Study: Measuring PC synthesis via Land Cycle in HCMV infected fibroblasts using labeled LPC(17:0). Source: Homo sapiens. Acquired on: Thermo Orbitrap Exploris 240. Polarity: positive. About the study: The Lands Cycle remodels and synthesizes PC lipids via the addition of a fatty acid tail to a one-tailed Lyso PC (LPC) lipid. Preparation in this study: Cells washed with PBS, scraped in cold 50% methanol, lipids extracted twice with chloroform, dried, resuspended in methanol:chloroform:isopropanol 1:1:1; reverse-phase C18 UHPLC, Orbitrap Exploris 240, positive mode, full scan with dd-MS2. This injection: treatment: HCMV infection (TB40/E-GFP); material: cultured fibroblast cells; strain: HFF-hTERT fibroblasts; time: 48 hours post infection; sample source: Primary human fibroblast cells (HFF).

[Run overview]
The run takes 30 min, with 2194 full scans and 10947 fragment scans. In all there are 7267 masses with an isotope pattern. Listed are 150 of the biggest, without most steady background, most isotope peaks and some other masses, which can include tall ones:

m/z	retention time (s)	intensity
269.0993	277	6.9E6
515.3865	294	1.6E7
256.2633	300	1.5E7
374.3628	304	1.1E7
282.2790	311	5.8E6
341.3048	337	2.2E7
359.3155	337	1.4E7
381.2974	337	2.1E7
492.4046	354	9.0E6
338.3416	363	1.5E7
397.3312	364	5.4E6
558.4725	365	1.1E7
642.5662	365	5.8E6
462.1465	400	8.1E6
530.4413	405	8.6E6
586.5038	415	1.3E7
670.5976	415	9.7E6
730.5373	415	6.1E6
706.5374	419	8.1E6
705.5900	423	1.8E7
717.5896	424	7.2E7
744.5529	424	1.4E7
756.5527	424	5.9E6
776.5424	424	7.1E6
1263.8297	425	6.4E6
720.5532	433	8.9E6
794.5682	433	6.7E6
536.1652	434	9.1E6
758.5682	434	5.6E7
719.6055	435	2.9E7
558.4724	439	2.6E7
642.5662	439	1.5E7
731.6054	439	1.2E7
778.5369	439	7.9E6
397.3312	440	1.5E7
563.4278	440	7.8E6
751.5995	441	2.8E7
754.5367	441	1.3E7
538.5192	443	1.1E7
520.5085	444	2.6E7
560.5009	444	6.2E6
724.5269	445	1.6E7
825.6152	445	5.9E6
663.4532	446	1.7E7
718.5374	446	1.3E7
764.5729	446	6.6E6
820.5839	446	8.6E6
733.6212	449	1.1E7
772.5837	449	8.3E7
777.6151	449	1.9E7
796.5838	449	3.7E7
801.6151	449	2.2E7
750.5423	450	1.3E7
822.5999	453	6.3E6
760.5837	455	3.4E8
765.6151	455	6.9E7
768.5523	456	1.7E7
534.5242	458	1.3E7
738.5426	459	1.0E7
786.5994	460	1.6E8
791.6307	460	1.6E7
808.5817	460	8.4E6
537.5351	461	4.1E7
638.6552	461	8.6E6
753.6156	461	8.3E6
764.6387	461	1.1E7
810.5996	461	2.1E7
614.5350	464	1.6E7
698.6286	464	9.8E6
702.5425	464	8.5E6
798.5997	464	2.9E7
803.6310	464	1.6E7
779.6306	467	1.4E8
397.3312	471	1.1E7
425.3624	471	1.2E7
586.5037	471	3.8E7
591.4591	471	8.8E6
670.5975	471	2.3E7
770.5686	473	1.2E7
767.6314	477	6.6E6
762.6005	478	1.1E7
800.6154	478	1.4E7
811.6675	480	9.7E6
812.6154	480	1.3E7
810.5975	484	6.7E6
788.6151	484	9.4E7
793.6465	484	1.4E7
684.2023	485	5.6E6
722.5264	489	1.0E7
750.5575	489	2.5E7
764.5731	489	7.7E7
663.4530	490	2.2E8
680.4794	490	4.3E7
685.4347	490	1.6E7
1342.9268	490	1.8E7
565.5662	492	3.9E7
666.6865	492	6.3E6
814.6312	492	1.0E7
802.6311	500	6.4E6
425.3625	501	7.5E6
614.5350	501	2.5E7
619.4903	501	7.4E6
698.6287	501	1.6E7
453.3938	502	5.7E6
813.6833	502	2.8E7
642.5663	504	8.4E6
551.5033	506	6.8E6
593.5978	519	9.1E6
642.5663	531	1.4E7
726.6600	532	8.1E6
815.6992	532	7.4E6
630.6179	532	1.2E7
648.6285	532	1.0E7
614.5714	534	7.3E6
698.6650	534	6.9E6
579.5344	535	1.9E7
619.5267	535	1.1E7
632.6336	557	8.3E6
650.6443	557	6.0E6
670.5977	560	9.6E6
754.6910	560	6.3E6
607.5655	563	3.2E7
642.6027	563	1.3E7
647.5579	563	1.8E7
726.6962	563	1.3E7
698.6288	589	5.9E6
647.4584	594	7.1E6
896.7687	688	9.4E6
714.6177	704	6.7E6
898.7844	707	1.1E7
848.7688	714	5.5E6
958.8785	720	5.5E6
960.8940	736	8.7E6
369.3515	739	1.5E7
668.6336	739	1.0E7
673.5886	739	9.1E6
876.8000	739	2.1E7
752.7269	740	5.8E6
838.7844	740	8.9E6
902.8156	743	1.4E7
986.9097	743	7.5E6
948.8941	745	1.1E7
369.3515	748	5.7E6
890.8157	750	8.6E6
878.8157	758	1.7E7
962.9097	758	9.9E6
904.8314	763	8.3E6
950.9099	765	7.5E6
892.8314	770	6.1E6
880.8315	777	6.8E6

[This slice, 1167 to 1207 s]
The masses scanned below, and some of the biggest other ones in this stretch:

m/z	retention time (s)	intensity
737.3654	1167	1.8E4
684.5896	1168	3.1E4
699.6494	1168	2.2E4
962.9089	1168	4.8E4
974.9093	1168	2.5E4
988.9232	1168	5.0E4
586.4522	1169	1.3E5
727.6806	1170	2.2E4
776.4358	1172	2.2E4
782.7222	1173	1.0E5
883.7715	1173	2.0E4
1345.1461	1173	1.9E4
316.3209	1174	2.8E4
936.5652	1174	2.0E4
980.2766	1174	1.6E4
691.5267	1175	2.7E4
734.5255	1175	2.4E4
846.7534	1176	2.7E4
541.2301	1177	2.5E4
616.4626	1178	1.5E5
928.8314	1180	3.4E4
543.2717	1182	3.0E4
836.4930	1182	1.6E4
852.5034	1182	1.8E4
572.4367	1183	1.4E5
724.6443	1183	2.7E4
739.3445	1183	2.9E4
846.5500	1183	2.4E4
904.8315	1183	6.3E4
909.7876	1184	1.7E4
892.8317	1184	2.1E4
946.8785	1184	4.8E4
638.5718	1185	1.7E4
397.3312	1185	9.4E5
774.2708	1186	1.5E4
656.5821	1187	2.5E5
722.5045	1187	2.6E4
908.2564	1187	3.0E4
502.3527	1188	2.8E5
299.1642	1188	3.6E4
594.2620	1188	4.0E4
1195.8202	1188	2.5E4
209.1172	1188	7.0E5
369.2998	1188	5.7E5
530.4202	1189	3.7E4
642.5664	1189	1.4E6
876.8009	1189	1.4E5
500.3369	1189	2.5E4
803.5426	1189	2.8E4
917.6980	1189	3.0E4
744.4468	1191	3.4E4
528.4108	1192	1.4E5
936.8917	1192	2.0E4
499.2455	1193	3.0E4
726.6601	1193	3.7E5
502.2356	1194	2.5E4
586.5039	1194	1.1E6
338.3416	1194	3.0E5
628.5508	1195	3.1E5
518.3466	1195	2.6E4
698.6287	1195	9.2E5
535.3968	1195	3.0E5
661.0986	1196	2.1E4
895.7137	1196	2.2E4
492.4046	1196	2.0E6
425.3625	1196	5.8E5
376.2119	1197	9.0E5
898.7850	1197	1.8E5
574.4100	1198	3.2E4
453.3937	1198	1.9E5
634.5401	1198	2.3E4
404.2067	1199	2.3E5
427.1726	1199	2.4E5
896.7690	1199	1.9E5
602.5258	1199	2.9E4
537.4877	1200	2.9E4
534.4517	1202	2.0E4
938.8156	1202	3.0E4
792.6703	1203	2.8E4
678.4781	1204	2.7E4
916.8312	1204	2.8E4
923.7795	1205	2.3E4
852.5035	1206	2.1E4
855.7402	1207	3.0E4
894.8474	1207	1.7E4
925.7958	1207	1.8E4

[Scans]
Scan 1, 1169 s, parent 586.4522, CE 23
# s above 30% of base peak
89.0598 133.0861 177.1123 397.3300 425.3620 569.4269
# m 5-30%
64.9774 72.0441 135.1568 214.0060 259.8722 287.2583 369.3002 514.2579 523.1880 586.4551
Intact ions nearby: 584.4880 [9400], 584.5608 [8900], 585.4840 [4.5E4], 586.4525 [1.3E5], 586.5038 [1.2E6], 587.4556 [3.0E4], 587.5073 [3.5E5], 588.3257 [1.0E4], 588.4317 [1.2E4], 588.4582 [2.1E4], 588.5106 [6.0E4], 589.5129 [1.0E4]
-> Ion formula probably C29H64NO10+. The spectrum may be mixed.
Peak assignments:
- 89.0598 = C4H9O2+
- 133.0861 = C6H13O3+
- 177.1123 = C8H17O4+
- 287.2583 = C17H35O3+
- 425.3620 = C26H49O4+
- 569.4269 = C29H61O10+ (NH3 lost)
- 586.4551 = precursor

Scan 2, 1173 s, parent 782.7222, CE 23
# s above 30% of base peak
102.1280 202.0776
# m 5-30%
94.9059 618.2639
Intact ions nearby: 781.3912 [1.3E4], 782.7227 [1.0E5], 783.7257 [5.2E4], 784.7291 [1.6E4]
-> Ion formula probably C48H96NO6+.

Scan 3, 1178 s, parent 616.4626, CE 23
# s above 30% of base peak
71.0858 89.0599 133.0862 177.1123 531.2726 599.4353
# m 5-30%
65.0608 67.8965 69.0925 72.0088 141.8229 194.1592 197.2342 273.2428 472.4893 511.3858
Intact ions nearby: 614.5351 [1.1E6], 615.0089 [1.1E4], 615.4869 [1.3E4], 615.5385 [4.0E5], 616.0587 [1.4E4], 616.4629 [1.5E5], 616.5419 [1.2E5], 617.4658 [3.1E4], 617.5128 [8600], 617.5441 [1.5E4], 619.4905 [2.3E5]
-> Ion formula C30H66NO11+; adduct and structure open.
Peak assignments:
- 71.0858 = C5H11+
- 89.0599 = C4H9O2+
- 133.0862 = C6H13O3+
- 177.1123 = C8H17O4+
- 273.2428 = C16H33O3+
- 511.3858 = C29H53NO6+•
- 599.4353 = C30H63O11+ (NH3 lost)

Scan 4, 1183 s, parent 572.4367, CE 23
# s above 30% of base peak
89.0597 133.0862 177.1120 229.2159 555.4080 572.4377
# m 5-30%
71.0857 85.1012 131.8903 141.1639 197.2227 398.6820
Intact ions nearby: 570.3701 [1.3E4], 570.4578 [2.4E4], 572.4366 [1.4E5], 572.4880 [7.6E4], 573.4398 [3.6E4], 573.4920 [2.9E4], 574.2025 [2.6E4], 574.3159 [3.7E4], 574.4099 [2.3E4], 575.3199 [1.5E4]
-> [M+NH4]+ of C28H58O10; a weak lead is CCCCCCCCCCOCCOCCOCCOCCOCCOCCOCCOCCOCCO or something close to it. Likely class: Organooxygen compounds.
Peak assignments:
- 71.0857 = C5H11+
- 85.1012 = C6H13+
- 89.0597 = C4H9O2+
- 133.0862 = C6H13O3+
- 141.1639 = C10H21+
- 177.1120 = C8H17O4+
- 229.2159 = C14H29O2+
- 572.4377 = precursor

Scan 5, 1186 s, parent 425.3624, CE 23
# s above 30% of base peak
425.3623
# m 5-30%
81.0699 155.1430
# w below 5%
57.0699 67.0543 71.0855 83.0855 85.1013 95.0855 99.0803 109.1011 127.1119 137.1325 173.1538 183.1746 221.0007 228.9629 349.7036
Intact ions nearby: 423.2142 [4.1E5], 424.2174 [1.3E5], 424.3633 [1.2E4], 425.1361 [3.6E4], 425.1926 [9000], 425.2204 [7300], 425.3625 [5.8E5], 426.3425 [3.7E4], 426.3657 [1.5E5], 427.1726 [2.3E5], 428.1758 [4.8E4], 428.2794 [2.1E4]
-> Ion formula C26H49O4+; adduct and structure open. Possibly formed in the source.
Peak assignments:
- 57.0699 = C4H9+
- 67.0543 = C5H7+
- 71.0855 = C5H11+
- 81.0699 = C6H9+
- 83.0855 = C6H11+
- 85.1013 = C6H13+
- 95.0855 = C7H11+
- 99.0803 = C6H11O+
- 109.1011 = C8H13+
- 127.1119 = C8H15O+
- 137.1325 = C10H17+
- 155.1430 = C10H19O+
- 173.1538 = C10H21O2+
- 183.1746 = C12H23O+
- 425.3623 = precursor

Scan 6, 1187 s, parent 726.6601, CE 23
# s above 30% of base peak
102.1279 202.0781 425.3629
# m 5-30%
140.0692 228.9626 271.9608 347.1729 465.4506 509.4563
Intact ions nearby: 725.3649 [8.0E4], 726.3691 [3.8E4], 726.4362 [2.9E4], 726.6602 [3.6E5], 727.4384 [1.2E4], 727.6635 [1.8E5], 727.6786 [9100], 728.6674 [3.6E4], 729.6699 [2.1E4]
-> Ion formula C44H88NO6+; adduct and structure open.

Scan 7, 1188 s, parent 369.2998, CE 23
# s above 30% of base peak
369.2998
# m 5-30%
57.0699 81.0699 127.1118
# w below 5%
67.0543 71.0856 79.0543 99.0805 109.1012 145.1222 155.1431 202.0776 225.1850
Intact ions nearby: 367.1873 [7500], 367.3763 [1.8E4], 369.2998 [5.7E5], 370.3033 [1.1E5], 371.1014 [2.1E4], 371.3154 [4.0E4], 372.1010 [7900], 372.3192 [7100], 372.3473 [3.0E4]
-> Ion formula C22H41O4+; adduct and structure open. Likely class: Fatty Acyls.
Peak assignments:
- 57.0699 = C4H9+
- 71.0856 = C5H11+
- 81.0699 = C6H9+
- 99.0805 = C6H11O+
- 109.1012 = C8H13+
- 127.1118 = C8H15O+
- 155.1431 = C10H19O+
- 369.2998 = precursor

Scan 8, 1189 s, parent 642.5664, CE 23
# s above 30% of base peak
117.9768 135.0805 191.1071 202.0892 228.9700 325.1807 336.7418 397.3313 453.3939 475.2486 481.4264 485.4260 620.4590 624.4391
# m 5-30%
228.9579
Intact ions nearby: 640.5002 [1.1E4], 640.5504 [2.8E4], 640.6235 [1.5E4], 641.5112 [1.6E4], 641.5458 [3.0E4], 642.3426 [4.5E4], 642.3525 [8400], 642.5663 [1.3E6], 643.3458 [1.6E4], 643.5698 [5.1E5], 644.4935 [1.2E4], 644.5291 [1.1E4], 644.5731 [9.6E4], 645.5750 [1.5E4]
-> Ion formula C38H76NO6+; adduct and structure open. Likely class: Glycerolipids.
Peak assignments:
- 135.0805 = C9H11O+
- 191.1071 = C12H15O2+
- 397.3313 = C24H45O4+
- 453.3939 = C28H53O4+
- 481.4264 = C30H57O4+

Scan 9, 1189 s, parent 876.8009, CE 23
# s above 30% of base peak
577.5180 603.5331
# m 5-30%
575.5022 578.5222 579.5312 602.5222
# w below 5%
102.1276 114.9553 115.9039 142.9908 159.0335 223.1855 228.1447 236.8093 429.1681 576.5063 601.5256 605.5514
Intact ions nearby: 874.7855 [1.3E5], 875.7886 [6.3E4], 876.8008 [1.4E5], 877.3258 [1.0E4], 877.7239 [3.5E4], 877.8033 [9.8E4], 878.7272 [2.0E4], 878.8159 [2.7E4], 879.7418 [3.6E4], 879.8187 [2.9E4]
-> Lipid: TG 52:2 (C55H102O6, [M+NH4]+).
Peak assignments:
- 575.5022 = C37H67O4+
- 577.5180 = C37H69O4+
- 603.5331 = C39H71O4+

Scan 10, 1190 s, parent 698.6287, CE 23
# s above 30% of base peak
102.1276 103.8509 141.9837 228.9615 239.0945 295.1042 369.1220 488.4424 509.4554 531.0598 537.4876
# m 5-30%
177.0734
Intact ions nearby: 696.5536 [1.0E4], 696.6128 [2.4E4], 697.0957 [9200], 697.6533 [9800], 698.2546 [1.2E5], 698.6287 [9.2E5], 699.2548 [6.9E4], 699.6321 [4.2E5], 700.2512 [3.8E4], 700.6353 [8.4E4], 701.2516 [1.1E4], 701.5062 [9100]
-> Ion formula C42H84NO6+; adduct and structure open. Likely class: Glycerolipids.
Peak assignments:
- 509.4554 = C32H61O4+
- 537.4876 = C34H65O4+

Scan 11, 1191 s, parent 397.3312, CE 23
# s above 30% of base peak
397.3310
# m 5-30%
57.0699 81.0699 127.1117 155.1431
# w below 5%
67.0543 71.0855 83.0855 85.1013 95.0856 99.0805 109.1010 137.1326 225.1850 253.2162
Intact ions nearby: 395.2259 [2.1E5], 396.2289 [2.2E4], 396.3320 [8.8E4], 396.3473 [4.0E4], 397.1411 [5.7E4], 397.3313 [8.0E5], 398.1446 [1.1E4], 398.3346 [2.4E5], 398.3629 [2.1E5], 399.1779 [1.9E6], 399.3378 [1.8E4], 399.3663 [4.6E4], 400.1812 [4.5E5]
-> Ion formula C24H45O4+; adduct and structure open. Likely class: Fatty Acyls. Possibly formed in the source.
Peak assignments:
- 57.0699 = C4H9+
- 67.0543 = C5H7+
- 71.0855 = C5H11+
- 81.0699 = C6H9+
- 83.0855 = C6H11+
- 85.1013 = C6H13+
- 95.0856 = C7H11+
- 99.0805 = C6H11O+
- 109.1010 = C8H13+
- 127.1117 = C8H15O+
- 137.1326 = C10H17+
- 155.1431 = C10H19O+
- 225.1850 = C14H25O2+
- 253.2162 = C16H29O2+
- 397.3310 = precursor

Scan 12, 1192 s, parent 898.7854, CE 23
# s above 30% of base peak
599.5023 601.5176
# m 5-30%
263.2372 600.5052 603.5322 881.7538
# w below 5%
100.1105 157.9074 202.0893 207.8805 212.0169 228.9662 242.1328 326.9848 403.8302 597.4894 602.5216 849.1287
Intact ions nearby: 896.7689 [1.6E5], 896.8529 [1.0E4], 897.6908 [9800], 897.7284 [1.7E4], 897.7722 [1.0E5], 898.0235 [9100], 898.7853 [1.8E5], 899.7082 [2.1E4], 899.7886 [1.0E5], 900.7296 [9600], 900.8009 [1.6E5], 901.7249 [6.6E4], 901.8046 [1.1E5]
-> Level 3: TG 54:5 | C57H100O6 | [M+NH4]+.
Peak assignments:
- 263.2372 = C18H31O+
- 599.5023 = C39H67O4+
- 601.5176 = C39H69O4+

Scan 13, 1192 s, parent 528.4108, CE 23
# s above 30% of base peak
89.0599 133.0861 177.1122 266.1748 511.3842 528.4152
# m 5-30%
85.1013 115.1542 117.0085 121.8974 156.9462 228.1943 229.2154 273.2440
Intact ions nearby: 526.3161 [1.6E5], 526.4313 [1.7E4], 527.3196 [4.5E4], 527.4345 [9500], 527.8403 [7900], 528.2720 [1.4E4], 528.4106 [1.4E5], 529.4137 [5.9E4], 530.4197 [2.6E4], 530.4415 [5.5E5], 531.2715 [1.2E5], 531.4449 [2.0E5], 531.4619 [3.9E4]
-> Ion formula C26H58NO9+; adduct and structure open. Likely class: Organooxygen compounds.
Peak assignments:
- 85.1013 = C6H13+
- 89.0599 = C4H9O2+
- 133.0861 = C6H13O3+
- 177.1122 = C8H17O4+
- 229.2154 = C14H29O2+
- 266.1748 = C15H24NO3+
- 273.2440 = C19H31N+•
- 511.3842 = C26H55O9+ (NH3 lost)
- 528.4152 = precursor

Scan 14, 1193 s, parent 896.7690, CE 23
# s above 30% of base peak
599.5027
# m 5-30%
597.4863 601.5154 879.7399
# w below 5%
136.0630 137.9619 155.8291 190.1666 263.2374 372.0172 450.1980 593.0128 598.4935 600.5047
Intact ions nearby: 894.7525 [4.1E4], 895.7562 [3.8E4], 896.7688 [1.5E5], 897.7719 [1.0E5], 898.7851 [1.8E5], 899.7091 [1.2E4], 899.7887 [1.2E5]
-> [M+NH4]+ of TG 54:6, C57H98O6 (rule-based lipid annotation). Only the total of carbons and double bonds is known.
Peak assignments:
- 263.2374 = C18H31O+
- 597.4863 = C39H65O4+
- 599.5027 = C39H67O4+

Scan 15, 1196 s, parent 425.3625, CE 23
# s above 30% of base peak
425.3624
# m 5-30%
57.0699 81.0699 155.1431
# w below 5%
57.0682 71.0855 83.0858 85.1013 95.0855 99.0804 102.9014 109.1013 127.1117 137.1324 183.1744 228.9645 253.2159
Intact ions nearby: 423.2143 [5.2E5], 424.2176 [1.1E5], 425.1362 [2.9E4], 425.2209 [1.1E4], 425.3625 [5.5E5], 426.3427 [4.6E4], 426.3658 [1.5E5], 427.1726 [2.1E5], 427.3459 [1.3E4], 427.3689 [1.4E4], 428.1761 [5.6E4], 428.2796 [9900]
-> Ion formula C26H49O4+; adduct and structure open. Possibly formed in the source.
Peak assignments:
- 57.0699 = C4H9+
- 71.0855 = C5H11+
- 81.0699 = C6H9+
- 83.0858 = C6H11+
- 85.1013 = C6H13+
- 95.0855 = C7H11+
- 99.0804 = C6H11O+
- 109.1013 = C8H13+
- 127.1117 = C8H15O+
- 137.1324 = C10H17+
- 155.1431 = C10H19O+
- 183.1744 = C12H23O+
- 253.2159 = C16H29O2+
- 425.3624 = precursor

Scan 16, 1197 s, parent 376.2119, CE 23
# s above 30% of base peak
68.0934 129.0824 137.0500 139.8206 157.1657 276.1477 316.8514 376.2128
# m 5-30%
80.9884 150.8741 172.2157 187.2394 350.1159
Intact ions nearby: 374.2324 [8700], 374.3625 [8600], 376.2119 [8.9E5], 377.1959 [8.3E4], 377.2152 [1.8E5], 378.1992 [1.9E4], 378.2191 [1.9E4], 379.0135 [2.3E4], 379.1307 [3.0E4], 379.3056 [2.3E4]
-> Ion formula probably C21H30NO5+. A better scan would help confirm this. Much of the strong signal is not assigned to this ion.

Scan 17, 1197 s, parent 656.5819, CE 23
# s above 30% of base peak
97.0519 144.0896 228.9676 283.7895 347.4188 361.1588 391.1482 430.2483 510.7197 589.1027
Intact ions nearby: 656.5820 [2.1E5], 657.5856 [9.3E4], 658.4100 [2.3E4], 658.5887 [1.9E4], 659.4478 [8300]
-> Ion formula probably C39H78NO6+. A better scan would help confirm this. Much of the strong signal is not assigned to this ion.

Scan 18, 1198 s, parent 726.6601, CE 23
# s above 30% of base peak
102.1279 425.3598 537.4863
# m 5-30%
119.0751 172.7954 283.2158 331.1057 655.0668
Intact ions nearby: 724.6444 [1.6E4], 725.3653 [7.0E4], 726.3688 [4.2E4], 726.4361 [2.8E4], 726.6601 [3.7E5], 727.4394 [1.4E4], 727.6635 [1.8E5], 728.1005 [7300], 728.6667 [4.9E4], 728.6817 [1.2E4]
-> Ion formula C44H88NO6+; adduct and structure open. Likely class: Glycerolipids.
Peak assignments:
- 537.4863 = C34H65O4+

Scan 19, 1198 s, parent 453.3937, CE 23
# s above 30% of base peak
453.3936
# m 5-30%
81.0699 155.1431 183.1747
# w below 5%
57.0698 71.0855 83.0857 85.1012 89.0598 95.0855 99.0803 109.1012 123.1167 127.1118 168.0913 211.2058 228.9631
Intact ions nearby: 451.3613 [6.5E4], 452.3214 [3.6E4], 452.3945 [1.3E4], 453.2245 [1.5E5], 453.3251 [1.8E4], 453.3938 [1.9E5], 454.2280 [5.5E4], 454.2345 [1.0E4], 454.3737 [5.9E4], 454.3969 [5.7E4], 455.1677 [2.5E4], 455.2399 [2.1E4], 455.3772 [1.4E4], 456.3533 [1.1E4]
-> Ion formula C28H53O4+; adduct and structure open. Possibly formed in the source.
Peak assignments:
- 57.0698 = C4H9+
- 71.0855 = C5H11+
- 81.0699 = C6H9+
- 83.0857 = C6H11+
- 85.1012 = C6H13+
- 95.0855 = C7H11+
- 99.0803 = C6H11O+
- 109.1012 = C8H13+
- 123.1167 = C9H15+
- 127.1118 = C8H15O+
- 155.1431 = C10H19O+
- 183.1747 = C12H23O+
- 211.2058 = C14H27O+
- 453.3936 = precursor

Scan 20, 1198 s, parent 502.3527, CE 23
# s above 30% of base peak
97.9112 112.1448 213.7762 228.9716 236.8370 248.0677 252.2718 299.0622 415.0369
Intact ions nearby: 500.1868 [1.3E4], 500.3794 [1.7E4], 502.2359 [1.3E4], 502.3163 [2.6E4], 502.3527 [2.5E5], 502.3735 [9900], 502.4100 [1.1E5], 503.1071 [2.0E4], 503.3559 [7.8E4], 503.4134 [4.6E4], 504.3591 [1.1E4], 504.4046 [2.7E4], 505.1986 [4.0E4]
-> Reads as siloxane background ion. A better scan would help confirm this.

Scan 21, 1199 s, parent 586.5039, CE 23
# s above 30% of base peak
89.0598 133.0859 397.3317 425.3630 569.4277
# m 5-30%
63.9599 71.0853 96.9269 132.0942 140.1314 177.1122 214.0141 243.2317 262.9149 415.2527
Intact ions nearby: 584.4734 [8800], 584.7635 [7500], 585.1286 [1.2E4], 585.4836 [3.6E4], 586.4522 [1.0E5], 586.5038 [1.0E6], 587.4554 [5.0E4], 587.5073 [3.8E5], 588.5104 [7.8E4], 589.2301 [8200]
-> Ion formula probably C34H68NO6+.
Peak assignments:
- 71.0853 = C5H11+
- 132.0942 = C10H12+•
- 243.2317 = C15H31O2+
- 397.3317 = C24H45O4+
- 425.3630 = C26H49O4+

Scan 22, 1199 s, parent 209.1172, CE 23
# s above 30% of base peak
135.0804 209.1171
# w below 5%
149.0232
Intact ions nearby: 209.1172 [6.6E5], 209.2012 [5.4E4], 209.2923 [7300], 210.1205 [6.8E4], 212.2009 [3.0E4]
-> Likely formula C12H16O3 ([M+H]+, ion C12H17O3+).
Peak assignments:
- 135.0804 = C9H11O+ (C3H6O2 lost)
- 209.1171 = precursor

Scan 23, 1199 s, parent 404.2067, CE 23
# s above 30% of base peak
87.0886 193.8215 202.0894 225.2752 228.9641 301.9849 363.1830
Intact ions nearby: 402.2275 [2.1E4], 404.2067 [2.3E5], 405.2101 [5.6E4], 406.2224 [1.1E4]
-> Ion formula probably C22H30NO6+. A better scan would help confirm this. Much of the strong signal is not assigned to this ion.

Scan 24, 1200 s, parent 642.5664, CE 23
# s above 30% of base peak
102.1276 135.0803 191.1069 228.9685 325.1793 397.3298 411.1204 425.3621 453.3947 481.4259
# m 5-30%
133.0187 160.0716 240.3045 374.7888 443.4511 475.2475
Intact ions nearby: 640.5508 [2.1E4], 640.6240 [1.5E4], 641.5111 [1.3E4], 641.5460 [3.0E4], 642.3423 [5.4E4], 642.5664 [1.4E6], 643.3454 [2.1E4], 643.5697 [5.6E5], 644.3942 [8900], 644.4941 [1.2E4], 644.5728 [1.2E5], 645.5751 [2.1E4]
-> Ion formula C38H76NO6+; adduct and structure open. Likely class: Glycerolipids.
Peak assignments:
- 135.0803 = C9H11O+
- 191.1069 = C12H15O2+
- 425.3621 = C26H49O4+
- 453.3947 = C28H53O4+
- 481.4259 = C30H57O4+

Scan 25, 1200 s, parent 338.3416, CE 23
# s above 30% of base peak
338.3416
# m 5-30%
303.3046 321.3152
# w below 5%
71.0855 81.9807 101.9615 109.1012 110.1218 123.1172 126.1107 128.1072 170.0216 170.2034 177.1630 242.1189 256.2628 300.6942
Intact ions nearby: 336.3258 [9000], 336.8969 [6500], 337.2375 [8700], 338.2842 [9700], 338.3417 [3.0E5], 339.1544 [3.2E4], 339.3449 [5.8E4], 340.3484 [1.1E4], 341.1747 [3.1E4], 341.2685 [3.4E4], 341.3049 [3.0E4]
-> Ion formula C22H44NO+; adduct and structure open.
Peak assignments:
- 71.0855 = C5H11+
- 109.1012 = C8H13+
- 123.1172 = C9H15+
- 128.1072 = C7H14NO+
- 177.1630 = C13H21+
- 256.2628 = C16H34NO+ (C6H10 lost)
- 303.3046 = C22H39+ (H2O + NH3 lost)
- 321.3152 = C22H41O+ (NH3 lost)
- 338.3416 = precursor

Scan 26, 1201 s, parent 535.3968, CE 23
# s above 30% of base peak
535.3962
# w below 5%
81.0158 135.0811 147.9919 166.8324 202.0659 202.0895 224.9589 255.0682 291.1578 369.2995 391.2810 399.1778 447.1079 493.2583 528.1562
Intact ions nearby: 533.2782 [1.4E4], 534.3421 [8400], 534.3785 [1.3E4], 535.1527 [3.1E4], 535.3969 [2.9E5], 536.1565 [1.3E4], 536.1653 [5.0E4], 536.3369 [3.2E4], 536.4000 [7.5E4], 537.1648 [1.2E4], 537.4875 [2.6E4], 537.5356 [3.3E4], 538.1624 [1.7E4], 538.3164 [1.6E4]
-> Ion formula probably C30H56NaO6+. This ion alone may not settle the call.

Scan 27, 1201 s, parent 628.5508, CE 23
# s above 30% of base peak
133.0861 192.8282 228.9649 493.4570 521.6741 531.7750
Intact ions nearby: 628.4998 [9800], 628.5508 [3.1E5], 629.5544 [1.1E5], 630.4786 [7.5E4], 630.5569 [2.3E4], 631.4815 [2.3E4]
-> Ion formula probably C37H74NO6+. A better scan would help confirm this. Much of the strong signal is not assigned to this ion.

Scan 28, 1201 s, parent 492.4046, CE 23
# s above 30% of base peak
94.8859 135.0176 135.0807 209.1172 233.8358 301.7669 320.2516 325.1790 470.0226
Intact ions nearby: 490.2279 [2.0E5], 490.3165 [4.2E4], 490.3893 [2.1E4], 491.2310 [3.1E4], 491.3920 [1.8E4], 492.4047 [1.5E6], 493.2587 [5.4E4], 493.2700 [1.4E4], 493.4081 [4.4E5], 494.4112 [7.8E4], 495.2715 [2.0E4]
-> Ion formula probably C30H54NO4+. Much of the strong signal is not assigned to this ion.

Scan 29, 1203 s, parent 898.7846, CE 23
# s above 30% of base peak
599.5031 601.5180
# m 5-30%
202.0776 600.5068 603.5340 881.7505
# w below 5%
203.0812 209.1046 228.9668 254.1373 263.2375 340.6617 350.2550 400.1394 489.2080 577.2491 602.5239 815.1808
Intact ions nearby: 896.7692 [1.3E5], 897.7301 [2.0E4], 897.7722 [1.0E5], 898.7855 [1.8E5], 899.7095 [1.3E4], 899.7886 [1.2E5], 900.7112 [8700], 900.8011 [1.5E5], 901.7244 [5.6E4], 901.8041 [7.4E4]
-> [M+NH4]+ of TG 54:5, C57H100O6 (rule-based lipid annotation). Only the total of carbons and double bonds is known.
Peak assignments:
- 202.0776 = C16H10+•
- 263.2375 = C18H31O+
- 599.5031 = C39H67O4+
- 601.5180 = C39H69O4+
- 603.5340 = C39H71O4+

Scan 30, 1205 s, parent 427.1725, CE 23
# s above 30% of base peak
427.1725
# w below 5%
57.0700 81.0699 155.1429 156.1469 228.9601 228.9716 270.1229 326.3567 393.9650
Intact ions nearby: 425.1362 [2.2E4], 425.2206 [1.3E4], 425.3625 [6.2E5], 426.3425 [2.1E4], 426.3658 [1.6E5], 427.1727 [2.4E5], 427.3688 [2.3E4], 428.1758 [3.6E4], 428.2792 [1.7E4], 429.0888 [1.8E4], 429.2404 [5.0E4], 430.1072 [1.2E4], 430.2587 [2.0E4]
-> Ion formula probably C22H28NaO7+. This ion alone may not settle the call.

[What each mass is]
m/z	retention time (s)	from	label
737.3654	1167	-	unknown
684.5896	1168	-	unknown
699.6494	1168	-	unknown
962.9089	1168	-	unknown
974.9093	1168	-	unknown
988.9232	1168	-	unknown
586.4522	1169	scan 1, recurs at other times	tentatively C29H64NO10+ (the spectrum may be mixed) (perhaps background, or a peak's tail)
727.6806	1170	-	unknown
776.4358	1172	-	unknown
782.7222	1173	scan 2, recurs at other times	tentatively C48H96NO6+ (perhaps background, or a peak's tail)
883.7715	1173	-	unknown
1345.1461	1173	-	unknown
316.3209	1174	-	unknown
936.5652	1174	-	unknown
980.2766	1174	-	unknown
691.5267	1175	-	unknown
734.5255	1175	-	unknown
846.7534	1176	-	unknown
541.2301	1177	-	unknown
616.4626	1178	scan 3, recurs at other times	C30H66NO11+ (perhaps background, or a peak's tail)
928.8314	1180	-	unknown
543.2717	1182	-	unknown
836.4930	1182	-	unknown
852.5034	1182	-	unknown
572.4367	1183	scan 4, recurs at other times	tentatively CCCCCCCCCCOCCOCCOCCOCCOCCOCCOCCOCCOCCO or an isomer, C28H58O10 [M+NH4]+, usually a lab contaminant (perhaps background, or a peak's tail)
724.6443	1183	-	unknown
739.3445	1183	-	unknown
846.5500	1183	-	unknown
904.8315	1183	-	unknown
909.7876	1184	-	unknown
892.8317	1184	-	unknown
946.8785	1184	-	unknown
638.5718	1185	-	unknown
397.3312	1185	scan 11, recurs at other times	C24H45O4+ (perhaps background, or a peak's tail)
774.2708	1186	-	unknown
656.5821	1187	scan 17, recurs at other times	tentatively C39H78NO6+ (the spectrum may be mixed) (perhaps background, or a peak's tail)
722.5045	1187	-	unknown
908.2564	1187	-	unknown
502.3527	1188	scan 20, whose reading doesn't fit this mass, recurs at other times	unknown (perhaps background, or a peak's tail)
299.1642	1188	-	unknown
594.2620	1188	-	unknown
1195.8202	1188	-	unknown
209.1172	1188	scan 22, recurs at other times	probably C12H16O3 [M+H]+ (perhaps background, or a peak's tail)
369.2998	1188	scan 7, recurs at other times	C22H41O4+ (perhaps background, or a peak's tail)
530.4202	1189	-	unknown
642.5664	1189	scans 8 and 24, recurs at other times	C38H76NO6+ (perhaps background, or a peak's tail)
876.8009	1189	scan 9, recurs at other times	TG 52:2, C55H102O6 [M+NH4]+ (perhaps background, or a peak's tail)
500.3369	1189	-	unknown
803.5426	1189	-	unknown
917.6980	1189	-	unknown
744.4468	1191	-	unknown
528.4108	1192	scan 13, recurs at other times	C26H58NO9+ (perhaps background, or a peak's tail)
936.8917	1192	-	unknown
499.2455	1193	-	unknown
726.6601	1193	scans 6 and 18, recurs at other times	probably C44H88NO6+ (perhaps background, or a peak's tail)
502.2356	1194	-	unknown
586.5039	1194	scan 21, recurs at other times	tentatively C34H68NO6+ (perhaps background, or a peak's tail)
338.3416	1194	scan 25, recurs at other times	C22H44NO+ (perhaps background, or a peak's tail)
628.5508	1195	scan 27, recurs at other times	tentatively C37H74NO6+ (the spectrum may be mixed) (perhaps background, or a peak's tail)
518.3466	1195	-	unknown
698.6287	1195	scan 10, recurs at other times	C42H84NO6+ (perhaps background, or a peak's tail)
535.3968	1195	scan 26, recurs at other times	tentatively C30H56NaO6+ (perhaps background, or a peak's tail)
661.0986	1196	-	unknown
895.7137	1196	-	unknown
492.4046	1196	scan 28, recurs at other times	tentatively C30H54NO4+ (the spectrum may be mixed) (perhaps background, or a peak's tail)
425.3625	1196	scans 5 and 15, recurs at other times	C26H49O4+ (perhaps background, or a peak's tail)
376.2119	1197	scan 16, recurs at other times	tentatively C21H30NO5+ (the spectrum may be mixed) (perhaps background, or a peak's tail)
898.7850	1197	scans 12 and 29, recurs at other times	TG 54:5, C57H100O6 [M+NH4]+ (perhaps background, or a peak's tail)
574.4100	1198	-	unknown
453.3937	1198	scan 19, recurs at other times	C28H53O4+ (perhaps background, or a peak's tail)
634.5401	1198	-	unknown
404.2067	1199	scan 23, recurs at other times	tentatively C22H30NO6+ (the spectrum may be mixed) (perhaps background, or a peak's tail)
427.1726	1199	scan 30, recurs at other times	tentatively C22H28NaO7+ (perhaps background, or a peak's tail)
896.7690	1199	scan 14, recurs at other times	TG 54:6, C57H98O6 [M+NH4]+ (perhaps background, or a peak's tail)
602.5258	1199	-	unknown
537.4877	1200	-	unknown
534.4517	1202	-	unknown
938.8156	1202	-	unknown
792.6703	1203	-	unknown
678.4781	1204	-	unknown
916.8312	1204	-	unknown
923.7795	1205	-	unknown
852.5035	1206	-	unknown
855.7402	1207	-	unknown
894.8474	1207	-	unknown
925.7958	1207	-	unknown